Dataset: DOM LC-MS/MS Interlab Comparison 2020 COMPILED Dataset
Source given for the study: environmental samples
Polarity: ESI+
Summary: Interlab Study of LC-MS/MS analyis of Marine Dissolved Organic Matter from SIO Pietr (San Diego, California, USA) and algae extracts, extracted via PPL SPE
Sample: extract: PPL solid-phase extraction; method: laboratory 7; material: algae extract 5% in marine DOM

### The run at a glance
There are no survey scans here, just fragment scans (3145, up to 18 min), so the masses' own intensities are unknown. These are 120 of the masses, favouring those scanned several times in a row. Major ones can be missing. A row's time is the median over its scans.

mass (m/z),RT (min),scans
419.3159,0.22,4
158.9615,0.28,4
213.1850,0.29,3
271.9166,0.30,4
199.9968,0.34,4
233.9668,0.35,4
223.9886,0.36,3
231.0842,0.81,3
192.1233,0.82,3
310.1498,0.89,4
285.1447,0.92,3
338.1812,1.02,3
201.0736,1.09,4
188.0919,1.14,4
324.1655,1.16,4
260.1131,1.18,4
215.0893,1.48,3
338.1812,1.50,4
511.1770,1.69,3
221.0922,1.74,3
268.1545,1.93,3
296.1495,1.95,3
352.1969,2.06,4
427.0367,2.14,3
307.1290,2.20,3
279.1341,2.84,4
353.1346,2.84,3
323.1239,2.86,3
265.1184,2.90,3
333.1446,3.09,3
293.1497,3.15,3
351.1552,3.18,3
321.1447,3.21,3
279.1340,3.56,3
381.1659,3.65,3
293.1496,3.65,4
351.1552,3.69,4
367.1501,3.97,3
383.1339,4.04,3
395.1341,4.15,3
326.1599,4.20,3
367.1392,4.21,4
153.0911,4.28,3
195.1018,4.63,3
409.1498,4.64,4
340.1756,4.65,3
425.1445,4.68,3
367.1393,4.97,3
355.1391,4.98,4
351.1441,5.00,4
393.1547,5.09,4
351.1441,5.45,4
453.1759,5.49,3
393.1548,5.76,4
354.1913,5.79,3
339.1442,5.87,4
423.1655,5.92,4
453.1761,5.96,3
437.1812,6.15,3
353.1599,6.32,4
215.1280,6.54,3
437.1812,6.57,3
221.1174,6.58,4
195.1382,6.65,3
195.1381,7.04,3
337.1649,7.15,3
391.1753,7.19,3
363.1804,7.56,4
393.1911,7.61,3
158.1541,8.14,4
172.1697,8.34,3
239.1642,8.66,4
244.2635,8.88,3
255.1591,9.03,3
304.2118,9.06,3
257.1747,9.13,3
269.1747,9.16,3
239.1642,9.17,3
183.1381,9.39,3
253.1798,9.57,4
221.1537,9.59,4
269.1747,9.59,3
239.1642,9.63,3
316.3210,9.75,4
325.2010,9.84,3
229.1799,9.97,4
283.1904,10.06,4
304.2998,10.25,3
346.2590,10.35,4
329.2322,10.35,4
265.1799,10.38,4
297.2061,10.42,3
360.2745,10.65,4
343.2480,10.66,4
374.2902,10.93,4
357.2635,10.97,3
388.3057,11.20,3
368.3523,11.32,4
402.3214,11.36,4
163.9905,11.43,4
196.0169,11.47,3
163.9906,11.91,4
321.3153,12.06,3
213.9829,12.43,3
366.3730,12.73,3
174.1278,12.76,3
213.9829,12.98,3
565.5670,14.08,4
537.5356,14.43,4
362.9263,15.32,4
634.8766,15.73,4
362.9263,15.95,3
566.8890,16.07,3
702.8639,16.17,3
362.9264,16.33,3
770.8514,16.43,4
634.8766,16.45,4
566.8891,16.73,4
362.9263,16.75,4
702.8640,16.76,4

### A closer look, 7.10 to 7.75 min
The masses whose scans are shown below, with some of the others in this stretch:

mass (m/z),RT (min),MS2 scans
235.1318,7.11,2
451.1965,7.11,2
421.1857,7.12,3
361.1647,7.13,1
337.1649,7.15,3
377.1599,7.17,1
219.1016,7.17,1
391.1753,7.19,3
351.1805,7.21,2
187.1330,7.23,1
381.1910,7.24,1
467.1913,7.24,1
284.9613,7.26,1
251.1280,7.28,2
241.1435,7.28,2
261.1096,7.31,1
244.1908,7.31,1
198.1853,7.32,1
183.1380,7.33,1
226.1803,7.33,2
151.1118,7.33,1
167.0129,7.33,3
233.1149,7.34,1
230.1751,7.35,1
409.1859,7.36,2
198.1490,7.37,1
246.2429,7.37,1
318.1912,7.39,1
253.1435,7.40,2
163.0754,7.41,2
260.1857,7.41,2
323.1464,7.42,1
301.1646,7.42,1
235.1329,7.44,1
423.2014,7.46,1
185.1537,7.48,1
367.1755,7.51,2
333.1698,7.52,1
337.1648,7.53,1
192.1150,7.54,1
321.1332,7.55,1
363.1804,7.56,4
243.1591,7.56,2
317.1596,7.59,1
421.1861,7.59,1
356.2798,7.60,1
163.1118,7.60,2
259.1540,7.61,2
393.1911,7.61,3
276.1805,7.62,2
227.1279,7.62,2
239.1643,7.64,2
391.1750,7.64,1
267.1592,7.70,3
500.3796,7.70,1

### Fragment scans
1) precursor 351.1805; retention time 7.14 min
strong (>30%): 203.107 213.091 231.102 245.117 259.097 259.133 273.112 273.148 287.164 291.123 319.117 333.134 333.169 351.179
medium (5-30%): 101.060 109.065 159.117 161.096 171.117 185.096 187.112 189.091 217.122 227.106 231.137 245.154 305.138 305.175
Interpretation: C19H27O6+; most likely C19H26O6 as [M+H]+. No structure assigned. Estimated probability 0.84.
Fragment ions: 351.179 = C19H27O6+ (precursor) | 291.123 = C16H19O5+ | 273.112 = C16H17O4+ | 245.154 = C16H21O2+ | 245.117 = C15H17O3+ | 231.102 = C14H15O3+ | 217.122 = C14H17O2+ | 203.107 = C13H15O2+ | 189.091 = C12H13O2+ | 187.112 = C13H15O+ | 185.096 = C13H13O+ | 171.117 = C13H15+ | 161.096 = C11H13O+ | 159.117 = C12H15+ | 109.065 = C7H9O+ | 101.060 = C5H9O2+

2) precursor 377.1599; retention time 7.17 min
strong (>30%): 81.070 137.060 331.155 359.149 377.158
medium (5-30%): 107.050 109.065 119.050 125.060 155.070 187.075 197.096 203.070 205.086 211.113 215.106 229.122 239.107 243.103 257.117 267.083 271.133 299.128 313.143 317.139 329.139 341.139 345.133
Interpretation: Precursor loses 2 H2O to 341.139, CH2O2 to 331.155, C2H4O2 to 317.139, C6H12O6 to 197.096. Fragments with one fitting formula: 155.070 C8H11O3+, 125.060 C7H9O2+, 109.065 C7H9O+, 107.050 C7H7O+, 81.070 C6H9+.

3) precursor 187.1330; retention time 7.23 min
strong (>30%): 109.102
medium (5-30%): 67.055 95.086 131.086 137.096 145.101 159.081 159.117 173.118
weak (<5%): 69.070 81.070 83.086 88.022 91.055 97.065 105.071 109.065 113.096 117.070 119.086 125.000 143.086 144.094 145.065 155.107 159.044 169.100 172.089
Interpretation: C10H19O3+; most likely C10H18O3 as [M+H]+. No structure assigned. Estimated probability 0.89.
Fragment ions: 173.118 = C9H17O3+ | 137.096 = C9H13O+ | 109.102 = C8H13+ | 95.086 = C7H11+ | 81.070 = C6H9+ | 67.055 = C5H7+

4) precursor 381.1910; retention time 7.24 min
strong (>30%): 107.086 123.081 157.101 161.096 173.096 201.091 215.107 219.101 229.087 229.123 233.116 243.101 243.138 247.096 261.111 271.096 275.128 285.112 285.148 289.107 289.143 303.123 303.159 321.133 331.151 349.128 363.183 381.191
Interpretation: C20H29O7+; most likely C20H28O7 as [M+H]+. No structure assigned. Estimated probability 0.93.
Fragment ions: 381.191 = C20H29O7+ (precursor) | 303.159 = C18H23O4+ | 285.112 = C17H17O4+ | 275.128 = C16H19O4+ | 243.138 = C16H19O2+ | 229.123 = C15H17O2+ | 215.107 = C14H15O2+ | 201.091 = C13H13O2+ | 173.096 = C12H13O+ | 161.096 = C11H13O+ | 157.101 = C12H13+ | 123.081 = C8H11O+ | 107.086 = C8H11+

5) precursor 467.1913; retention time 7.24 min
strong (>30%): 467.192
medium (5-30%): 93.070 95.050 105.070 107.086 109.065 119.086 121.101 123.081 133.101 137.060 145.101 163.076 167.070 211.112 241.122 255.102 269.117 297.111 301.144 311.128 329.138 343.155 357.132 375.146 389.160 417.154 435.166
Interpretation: Ion formula probably C23H31O10+. Estimated probability 0.85.
Fragment ions: 467.192 = C23H31O10+ (precursor) | 435.166 = C22H27O9+ | 389.160 = C21H25O7+ | 375.146 = C20H23O7+ | 343.155 = C20H23O5+ | 301.144 = C18H21O4+ | 269.117 = C17H17O3+ | 255.102 = C16H15O3+ | 241.122 = C16H17O2+ | 211.112 = C15H15O+ | 167.070 = C9H11O3+ | 163.076 = C10H11O2+ | 145.101 = C11H13+ | 137.060 = C8H9O2+ | 133.101 = C10H13+ | 123.081 = C8H11O+ | 121.101 = C9H13+ | 119.086 = C9H11+ | 109.065 = C7H9O+ | 107.086 = C8H11+ | 105.070 = C8H9+ | 95.050 = C6H7O+ | 93.070 = C7H9+

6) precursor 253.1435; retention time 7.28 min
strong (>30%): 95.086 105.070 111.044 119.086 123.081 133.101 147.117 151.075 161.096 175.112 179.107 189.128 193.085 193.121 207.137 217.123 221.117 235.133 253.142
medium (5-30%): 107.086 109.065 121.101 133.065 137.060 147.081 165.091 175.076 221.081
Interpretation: Precursor loses H2O to 235.133, CH4O to 221.117, 2 H2O to 217.123, CH2O2 + H2O to 189.128. Fragments with one fitting formula: 161.096 C11H13O+, 147.117 C11H15+, 147.081 C10H11O+, 133.101 C10H13+, 123.081 C8H11O+, 121.101 C9H13+, 119.086 C9H11+, 111.044 C6H7O2+, 109.065 C7H9O+, 107.086 C8H11+, 105.070 C8H9+, 95.086 C7H11+.

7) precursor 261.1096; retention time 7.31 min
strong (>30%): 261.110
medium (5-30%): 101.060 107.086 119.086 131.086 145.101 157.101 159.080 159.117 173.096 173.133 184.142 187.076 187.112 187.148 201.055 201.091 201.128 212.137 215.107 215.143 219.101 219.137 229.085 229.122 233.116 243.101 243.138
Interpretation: Ion formula probably C13H18NaO4+. Estimated probability 0.77.
Fragment ions: 261.110 = C13H18NaO4+ (precursor) | 233.116 = C12H18NaO3+ | 229.085 = C12H14NaO3+ | 201.091 = C13H13O2+ | 187.112 = C13H15O+ | 187.076 = C12H11O2+ | 173.096 = C12H13O+ | 159.117 = C12H15+ | 159.080 = C11H11O+ | 157.101 = C12H13+ | 145.101 = C11H13+ | 131.086 = C10H11+ | 119.086 = C9H11+ | 107.086 = C8H11+ | 101.060 = C5H9O2+

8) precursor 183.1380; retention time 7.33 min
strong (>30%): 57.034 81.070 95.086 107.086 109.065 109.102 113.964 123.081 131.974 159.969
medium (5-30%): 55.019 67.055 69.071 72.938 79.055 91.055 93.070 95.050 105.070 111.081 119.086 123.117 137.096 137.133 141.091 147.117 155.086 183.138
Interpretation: C11H19O2+; most likely C11H18O2 as [M+H]+. No structure assigned. Estimated probability 0.75.
Fragment ions: 183.138 = C11H19O2+ (precursor) | 147.117 = C11H15+ | 141.091 = C8H13O2+ | 137.133 = C10H17+ | 137.096 = C9H13O+ | 123.117 = C9H15+ | 123.081 = C8H11O+ | 119.086 = C9H11+ | 111.081 = C7H11O+ | 109.102 = C8H13+ | 109.065 = C7H9O+ | 107.086 = C8H11+ | 105.070 = C8H9+ | 95.086 = C7H11+ | 95.050 = C6H7O+ | 93.070 = C7H9+ | 91.055 = C7H7+ | 81.070 = C6H9+ | 79.055 = C6H7+ | 69.071 = C5H9+ | 67.055 = C5H7+ | 57.034 = C3H5O+ | 55.019 = C3H3O+

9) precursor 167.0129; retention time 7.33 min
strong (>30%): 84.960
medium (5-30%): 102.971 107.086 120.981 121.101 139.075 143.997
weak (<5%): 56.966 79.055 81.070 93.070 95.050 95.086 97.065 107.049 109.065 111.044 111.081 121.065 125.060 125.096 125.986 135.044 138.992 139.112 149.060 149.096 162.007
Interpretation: Likely inorganic or metal-containing ion. Estimated probability 0.80.

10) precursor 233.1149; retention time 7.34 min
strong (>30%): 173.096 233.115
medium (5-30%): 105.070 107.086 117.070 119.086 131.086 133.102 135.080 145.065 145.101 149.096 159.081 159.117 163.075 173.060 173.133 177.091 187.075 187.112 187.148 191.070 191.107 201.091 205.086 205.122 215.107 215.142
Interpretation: C12H18NaO3+; most likely C12H18O3 as [M+Na]+. No structure assigned. Estimated probability 0.78.
Fragment ions: 233.115 = C12H18NaO3+ (precursor) | 191.107 = C12H15O2+ | 177.091 = C11H13O2+ | 173.096 = C12H13O+ | 163.075 = C10H11O2+ | 159.117 = C12H15+ | 159.081 = C11H11O+ | 149.096 = C10H13O+ | 145.101 = C11H13+ | 145.065 = C10H9O+ | 135.080 = C9H11O+ | 133.102 = C10H13+ | 131.086 = C10H11+ | 119.086 = C9H11+ | 117.070 = C9H9+ | 107.086 = C8H11+ | 105.070 = C8H9+

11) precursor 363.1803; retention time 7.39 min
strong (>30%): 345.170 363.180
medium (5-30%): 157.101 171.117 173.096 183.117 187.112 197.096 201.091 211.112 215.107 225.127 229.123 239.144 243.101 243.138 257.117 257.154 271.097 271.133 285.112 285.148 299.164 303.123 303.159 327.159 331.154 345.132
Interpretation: C20H27O6+; most likely C20H26O6 as [M+H]+. No structure assigned. Estimated probability 0.84.
Fragment ions: 363.180 = C20H27O6+ (precursor) | 345.170 = C20H25O5+ | 331.154 = C19H23O5+ | 303.159 = C18H23O4+ | 303.123 = C17H19O5+ | 299.164 = C19H23O3+ | 271.133 = C17H19O3+ | 257.154 = C17H21O2+ | 257.117 = C16H17O3+ | 243.138 = C16H19O2+ | 243.101 = C15H15O3+ | 239.144 = C17H19O+ | 229.123 = C15H17O2+ | 225.127 = C16H17O+ | 215.107 = C14H15O2+ | 211.112 = C15H15O+ | 201.091 = C13H13O2+ | 197.096 = C14H13O+ | 187.112 = C13H15O+ | 183.117 = C14H15+ | 173.096 = C12H13O+ | 171.117 = C13H15+ | 157.101 = C12H13+

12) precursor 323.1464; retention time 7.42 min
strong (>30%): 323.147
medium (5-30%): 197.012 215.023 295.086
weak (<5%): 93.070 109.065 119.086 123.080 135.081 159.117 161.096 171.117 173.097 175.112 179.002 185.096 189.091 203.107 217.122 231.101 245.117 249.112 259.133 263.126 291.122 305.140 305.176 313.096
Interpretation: Ion formula probably C15H24NaO6+.

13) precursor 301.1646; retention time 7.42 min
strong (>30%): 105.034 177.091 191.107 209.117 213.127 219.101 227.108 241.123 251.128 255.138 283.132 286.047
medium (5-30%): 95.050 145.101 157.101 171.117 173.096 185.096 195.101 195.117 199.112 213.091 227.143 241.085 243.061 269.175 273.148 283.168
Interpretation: Ion formula probably C15H25O6+. Estimated probability 0.66.
Fragment ions: 251.128 = C14H19O4+ | 219.101 = C13H15O3+ | 213.091 = C14H13O2+ | 199.112 = C14H15O+ | 195.101 = C11H15O3+ | 191.107 = C12H15O2+ | 185.096 = C13H13O+ | 173.096 = C12H13O+ | 171.117 = C13H15+ | 157.101 = C12H13+ | 145.101 = C11H13+ | 105.034 = C7H5O+ | 95.050 = C6H7O+
Chance of each structure for C15H24O6 [M+H]+: 0.05 12-methoxy-3-methoxycarbonyl-12-oxododec-3-enoic acid, COC(=O)CCCCCCCC=C(CC(=O)O)C(=O)OC | 0.04 trimethyl (E)-4-methyloct-4-ene-1,1,8-tricarboxylate, COC(=O)CCCC=C(C)CCC(C(=O)OC)C(=O)OC | 0.04 9,10-bis(methoxycarbonyl)undec-10-enoic acid, C=C(C(=O)OC)C(CCCCCCCC(=O)O)C(=O)OC | 0.87 something else

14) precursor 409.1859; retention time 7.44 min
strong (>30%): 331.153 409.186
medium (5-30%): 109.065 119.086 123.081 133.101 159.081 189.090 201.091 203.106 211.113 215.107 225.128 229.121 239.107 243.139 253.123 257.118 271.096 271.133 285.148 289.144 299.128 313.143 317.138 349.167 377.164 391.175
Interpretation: C21H29O8+; most likely C21H28O8 as [M+H]+. No structure assigned. Estimated probability 0.95.
Fragment ions: 409.186 = C21H29O8+ (precursor) | 391.175 = C21H27O7+ | 289.144 = C17H21O4+ | 257.118 = C16H17O3+ | 243.139 = C16H19O2+ | 225.128 = C16H17O+ | 215.107 = C14H15O2+ | 211.113 = C15H15O+ | 203.106 = C13H15O2+ | 201.091 = C13H13O2+ | 159.081 = C11H11O+ | 133.101 = C10H13+ | 123.081 = C8H11O+ | 119.086 = C9H11+ | 109.065 = C7H9O+

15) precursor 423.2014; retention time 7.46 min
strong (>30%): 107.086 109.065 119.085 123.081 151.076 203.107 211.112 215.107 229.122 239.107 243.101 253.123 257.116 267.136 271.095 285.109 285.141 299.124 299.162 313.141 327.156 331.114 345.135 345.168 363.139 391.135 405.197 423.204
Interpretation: C22H31O8+; most likely C22H30O8 as [M+H]+. No structure assigned.

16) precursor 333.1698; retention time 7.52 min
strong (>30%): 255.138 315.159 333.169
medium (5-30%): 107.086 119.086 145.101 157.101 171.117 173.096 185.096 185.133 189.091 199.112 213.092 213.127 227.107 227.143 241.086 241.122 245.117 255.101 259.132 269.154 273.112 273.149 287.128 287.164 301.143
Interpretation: Ion formula C19H25O5+; adduct and structure open. Estimated probability 1.00.
Fragment ions: 333.169 = C19H25O5+ (precursor) | 287.128 = C17H19O4+ | 273.149 = C17H21O3+ | 273.112 = C16H17O4+ | 269.154 = C18H21O2+ | 255.138 = C17H19O2+ | 255.101 = C16H15O3+ | 241.122 = C16H17O2+ | 227.107 = C15H15O2+ | 213.127 = C15H17O+ | 213.092 = C14H13O2+ | 199.112 = C14H15O+ | 189.091 = C12H13O2+ | 185.133 = C14H17+ | 185.096 = C13H13O+ | 173.096 = C12H13O+ | 171.117 = C13H15+ | 157.101 = C12H13+ | 145.101 = C11H13+ | 119.086 = C9H11+ | 107.086 = C8H11+

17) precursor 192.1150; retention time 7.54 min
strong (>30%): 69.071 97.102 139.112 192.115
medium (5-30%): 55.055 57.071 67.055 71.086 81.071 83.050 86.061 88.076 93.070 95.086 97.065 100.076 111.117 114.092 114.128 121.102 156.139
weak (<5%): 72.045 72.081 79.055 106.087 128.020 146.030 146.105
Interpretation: Precursor loses HCl to 156.139. Fragments with one fitting formula: 156.139 C9H18NO+, 139.112 C9H15O+, 121.102 C9H13+, 114.128 C7H16N+, 114.092 C6H12NO+, 111.117 C8H15+, 100.076 C5H10NO+, 97.102 C7H13+, 97.065 C6H9O+, 95.086 C7H11+, 93.070 C7H9+, 88.076 C4H10NO+, 86.061 C4H8NO+, 83.050 C5H7O+, 81.071 C6H9+, 79.055 C6H7+, 72.081 C4H10N+, 71.086 C5H11+, 69.071 C5H9+, 67.055 C5H7+.

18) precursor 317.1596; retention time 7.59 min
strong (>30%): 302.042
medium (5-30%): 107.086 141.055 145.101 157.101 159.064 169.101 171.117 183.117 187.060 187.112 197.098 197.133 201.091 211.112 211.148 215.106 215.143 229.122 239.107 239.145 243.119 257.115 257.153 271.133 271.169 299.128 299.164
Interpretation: Ion formula C15H25O7+; adduct and structure open. This scan alone may not settle the call.

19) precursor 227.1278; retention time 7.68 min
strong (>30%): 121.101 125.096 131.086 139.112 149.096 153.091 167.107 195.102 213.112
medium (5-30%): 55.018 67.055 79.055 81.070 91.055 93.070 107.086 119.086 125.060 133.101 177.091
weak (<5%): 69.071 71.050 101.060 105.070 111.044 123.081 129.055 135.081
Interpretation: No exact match. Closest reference: Methyl jasmonate, CCC=CCC1C(=O)CCC1CC(=O)OC ([M+H]+ 225.1485), shifted by +1.9793 (+O -CH2). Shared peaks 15, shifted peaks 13. Formula C12H18O4, [M+H]+. Treat the relationship as a lead only.
Fragment ions: 195.102 = C11H15O3+ | 177.091 = C11H13O2+ | 167.107 = C10H15O2+ | 153.091 = C9H13O2+ | 149.096 = C10H13O+ | 135.081 = C9H11O+ | 133.101 = C10H13+ | 131.086 = C10H11+ | 125.096 = C8H13O+ | 125.060 = C7H9O2+ | 123.081 = C8H11O+ | 121.101 = C9H13+ | 119.086 = C9H11+ | 111.044 = C6H7O2+ | 107.086 = C8H11+ | 105.070 = C8H9+ | 93.070 = C7H9+ | 91.055 = C7H7+ | 81.070 = C6H9+ | 79.055 = C6H7+ | 71.050 = C4H7O+ | 69.071 = C5H9+ | 67.055 = C5H7+

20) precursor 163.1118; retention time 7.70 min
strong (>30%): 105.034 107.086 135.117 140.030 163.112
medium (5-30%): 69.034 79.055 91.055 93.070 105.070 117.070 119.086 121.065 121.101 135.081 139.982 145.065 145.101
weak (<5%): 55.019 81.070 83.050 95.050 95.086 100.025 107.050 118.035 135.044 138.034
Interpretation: Ion formula C11H15O+; adduct and structure open. Estimated probability 1.00.
Fragment ions: 163.112 = C11H15O+ (precursor) | 145.101 = C11H13+ | 135.117 = C10H15+ | 135.081 = C9H11O+ | 121.101 = C9H13+ | 121.065 = C8H9O+ | 119.086 = C9H11+ | 117.070 = C9H9+ | 107.086 = C8H11+ | 107.050 = C7H7O+ | 105.070 = C8H9+ | 105.034 = C7H5O+ | 95.050 = C6H7O+ | 93.070 = C7H9+ | 91.055 = C7H7+ | 83.050 = C5H7O+ | 81.070 = C6H9+ | 79.055 = C6H7+ | 69.034 = C4H5O+ | 55.019 = C3H3O+

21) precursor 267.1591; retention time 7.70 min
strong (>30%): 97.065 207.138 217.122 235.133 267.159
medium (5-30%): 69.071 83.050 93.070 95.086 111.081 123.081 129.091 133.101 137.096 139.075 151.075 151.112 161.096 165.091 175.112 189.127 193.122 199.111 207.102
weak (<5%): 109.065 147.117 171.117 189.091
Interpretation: Ion formula C15H23O4+; adduct and structure open. Estimated probability 1.00.
Fragment ions: 267.159 = C15H23O4+ (precursor) | 235.133 = C14H19O3+ | 217.122 = C14H17O2+ | 207.138 = C13H19O2+ | 207.102 = C12H15O3+ | 199.111 = C14H15O+ | 193.122 = C12H17O2+ | 189.127 = C13H17O+ | 189.091 = C12H13O2+ | 175.112 = C12H15O+ | 165.091 = C10H13O2+ | 161.096 = C11H13O+ | 151.112 = C10H15O+ | 151.075 = C9H11O2+ | 139.075 = C8H11O2+ | 137.096 = C9H13O+ | 133.101 = C10H13+ | 129.091 = C7H13O2+ | 123.081 = C8H11O+ | 111.081 = C7H11O+ | 109.065 = C7H9O+ | 97.065 = C6H9O+ | 95.086 = C7H11+ | 93.070 = C7H9+ | 83.050 = C5H7O+ | 69.071 = C5H9+

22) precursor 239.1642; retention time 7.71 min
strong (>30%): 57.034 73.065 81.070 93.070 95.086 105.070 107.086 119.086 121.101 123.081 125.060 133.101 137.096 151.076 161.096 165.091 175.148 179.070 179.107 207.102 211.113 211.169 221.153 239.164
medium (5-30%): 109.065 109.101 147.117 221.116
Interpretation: Ion formula C14H23O3+; adduct and structure open. Estimated probability 0.99.
Fragment ions: 239.164 = C14H23O3+ (precursor) | 211.169 = C13H23O2+ | 179.107 = C11H15O2+ | 175.148 = C13H19+ | 165.091 = C10H13O2+ | 161.096 = C11H13O+ | 151.076 = C9H11O2+ | 147.117 = C11H15+ | 137.096 = C9H13O+ | 133.101 = C10H13+ | 125.060 = C7H9O2+ | 123.081 = C8H11O+ | 121.101 = C9H13+ | 119.086 = C9H11+ | 109.101 = C8H13+ | 109.065 = C7H9O+ | 107.086 = C8H11+ | 105.070 = C8H9+ | 95.086 = C7H11+ | 93.070 = C7H9+ | 81.070 = C6H9+ | 73.065 = C4H9O+ | 57.034 = C3H5O+

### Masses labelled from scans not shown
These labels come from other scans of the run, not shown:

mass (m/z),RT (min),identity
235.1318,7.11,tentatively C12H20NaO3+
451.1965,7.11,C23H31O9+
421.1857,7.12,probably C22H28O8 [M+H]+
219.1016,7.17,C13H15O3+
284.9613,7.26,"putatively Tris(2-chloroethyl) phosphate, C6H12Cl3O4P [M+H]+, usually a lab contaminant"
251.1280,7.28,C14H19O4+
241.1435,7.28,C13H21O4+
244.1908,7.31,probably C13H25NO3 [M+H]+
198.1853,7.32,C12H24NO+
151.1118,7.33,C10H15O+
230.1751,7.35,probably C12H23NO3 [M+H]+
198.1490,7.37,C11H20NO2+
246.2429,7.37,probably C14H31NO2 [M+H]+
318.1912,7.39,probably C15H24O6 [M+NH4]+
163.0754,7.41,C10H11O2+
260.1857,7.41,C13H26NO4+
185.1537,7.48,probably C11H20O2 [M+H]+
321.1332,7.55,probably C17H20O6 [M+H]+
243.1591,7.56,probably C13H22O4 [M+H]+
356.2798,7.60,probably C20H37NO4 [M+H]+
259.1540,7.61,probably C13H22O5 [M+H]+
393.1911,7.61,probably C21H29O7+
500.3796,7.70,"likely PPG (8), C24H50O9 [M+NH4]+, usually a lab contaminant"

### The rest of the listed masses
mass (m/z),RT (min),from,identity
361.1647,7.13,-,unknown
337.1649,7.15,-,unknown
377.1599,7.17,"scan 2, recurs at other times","unknown (perhaps background, or a peak's tail)"
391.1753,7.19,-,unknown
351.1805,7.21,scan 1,probably C19H26O6 [M+H]+
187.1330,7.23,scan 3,probably C10H18O3 [M+H]+
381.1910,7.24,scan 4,probably C20H28O7 [M+H]+
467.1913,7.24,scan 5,tentatively C23H31O10+
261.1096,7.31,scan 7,tentatively C13H18NaO4+
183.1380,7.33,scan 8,probably C11H18O2 [M+H]+
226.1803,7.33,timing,probably [M+H-H2O]+ of the molecule that gives 244.1908 (C13H25NO3)
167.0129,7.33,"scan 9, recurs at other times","probably an inorganic or metal-containing ion (perhaps background, or a peak's tail)"
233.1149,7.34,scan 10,probably C12H18O3 [M+Na]+
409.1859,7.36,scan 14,probably C21H28O8 [M+H]+
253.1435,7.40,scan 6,unknown
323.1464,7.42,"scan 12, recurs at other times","tentatively C15H24NaO6+ (perhaps background, or a peak's tail)"
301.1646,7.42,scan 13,tentatively C15H25O6+
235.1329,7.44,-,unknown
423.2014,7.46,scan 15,probably C22H30O8 [M+H]+
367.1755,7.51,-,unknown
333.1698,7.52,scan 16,C19H25O5+
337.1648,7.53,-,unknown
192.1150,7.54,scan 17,unknown
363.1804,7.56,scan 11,probably C20H26O6 [M+H]+
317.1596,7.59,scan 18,probably C15H25O7+
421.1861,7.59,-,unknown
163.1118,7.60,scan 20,C11H15O+
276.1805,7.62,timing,probably [M+NH4]+ of the molecule that gives 259.1540 (C13H22O5)
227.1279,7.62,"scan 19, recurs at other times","probably C12H18O4 [M+H]+ (perhaps background, or a peak's tail)"
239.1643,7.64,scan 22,C14H23O3+
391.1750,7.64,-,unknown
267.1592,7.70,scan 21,C15H23O4+

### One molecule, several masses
- At 7.31 min, 2 masses probably come from one molecule, C13H25NO3: 244.1908 [M+H]+ and 226.1803 [M+H-H2O]+.
- At 7.61 min, 2 masses probably come from one molecule, C13H22O5: 259.1540 [M+H]+ and 276.1805 [M+NH4]+.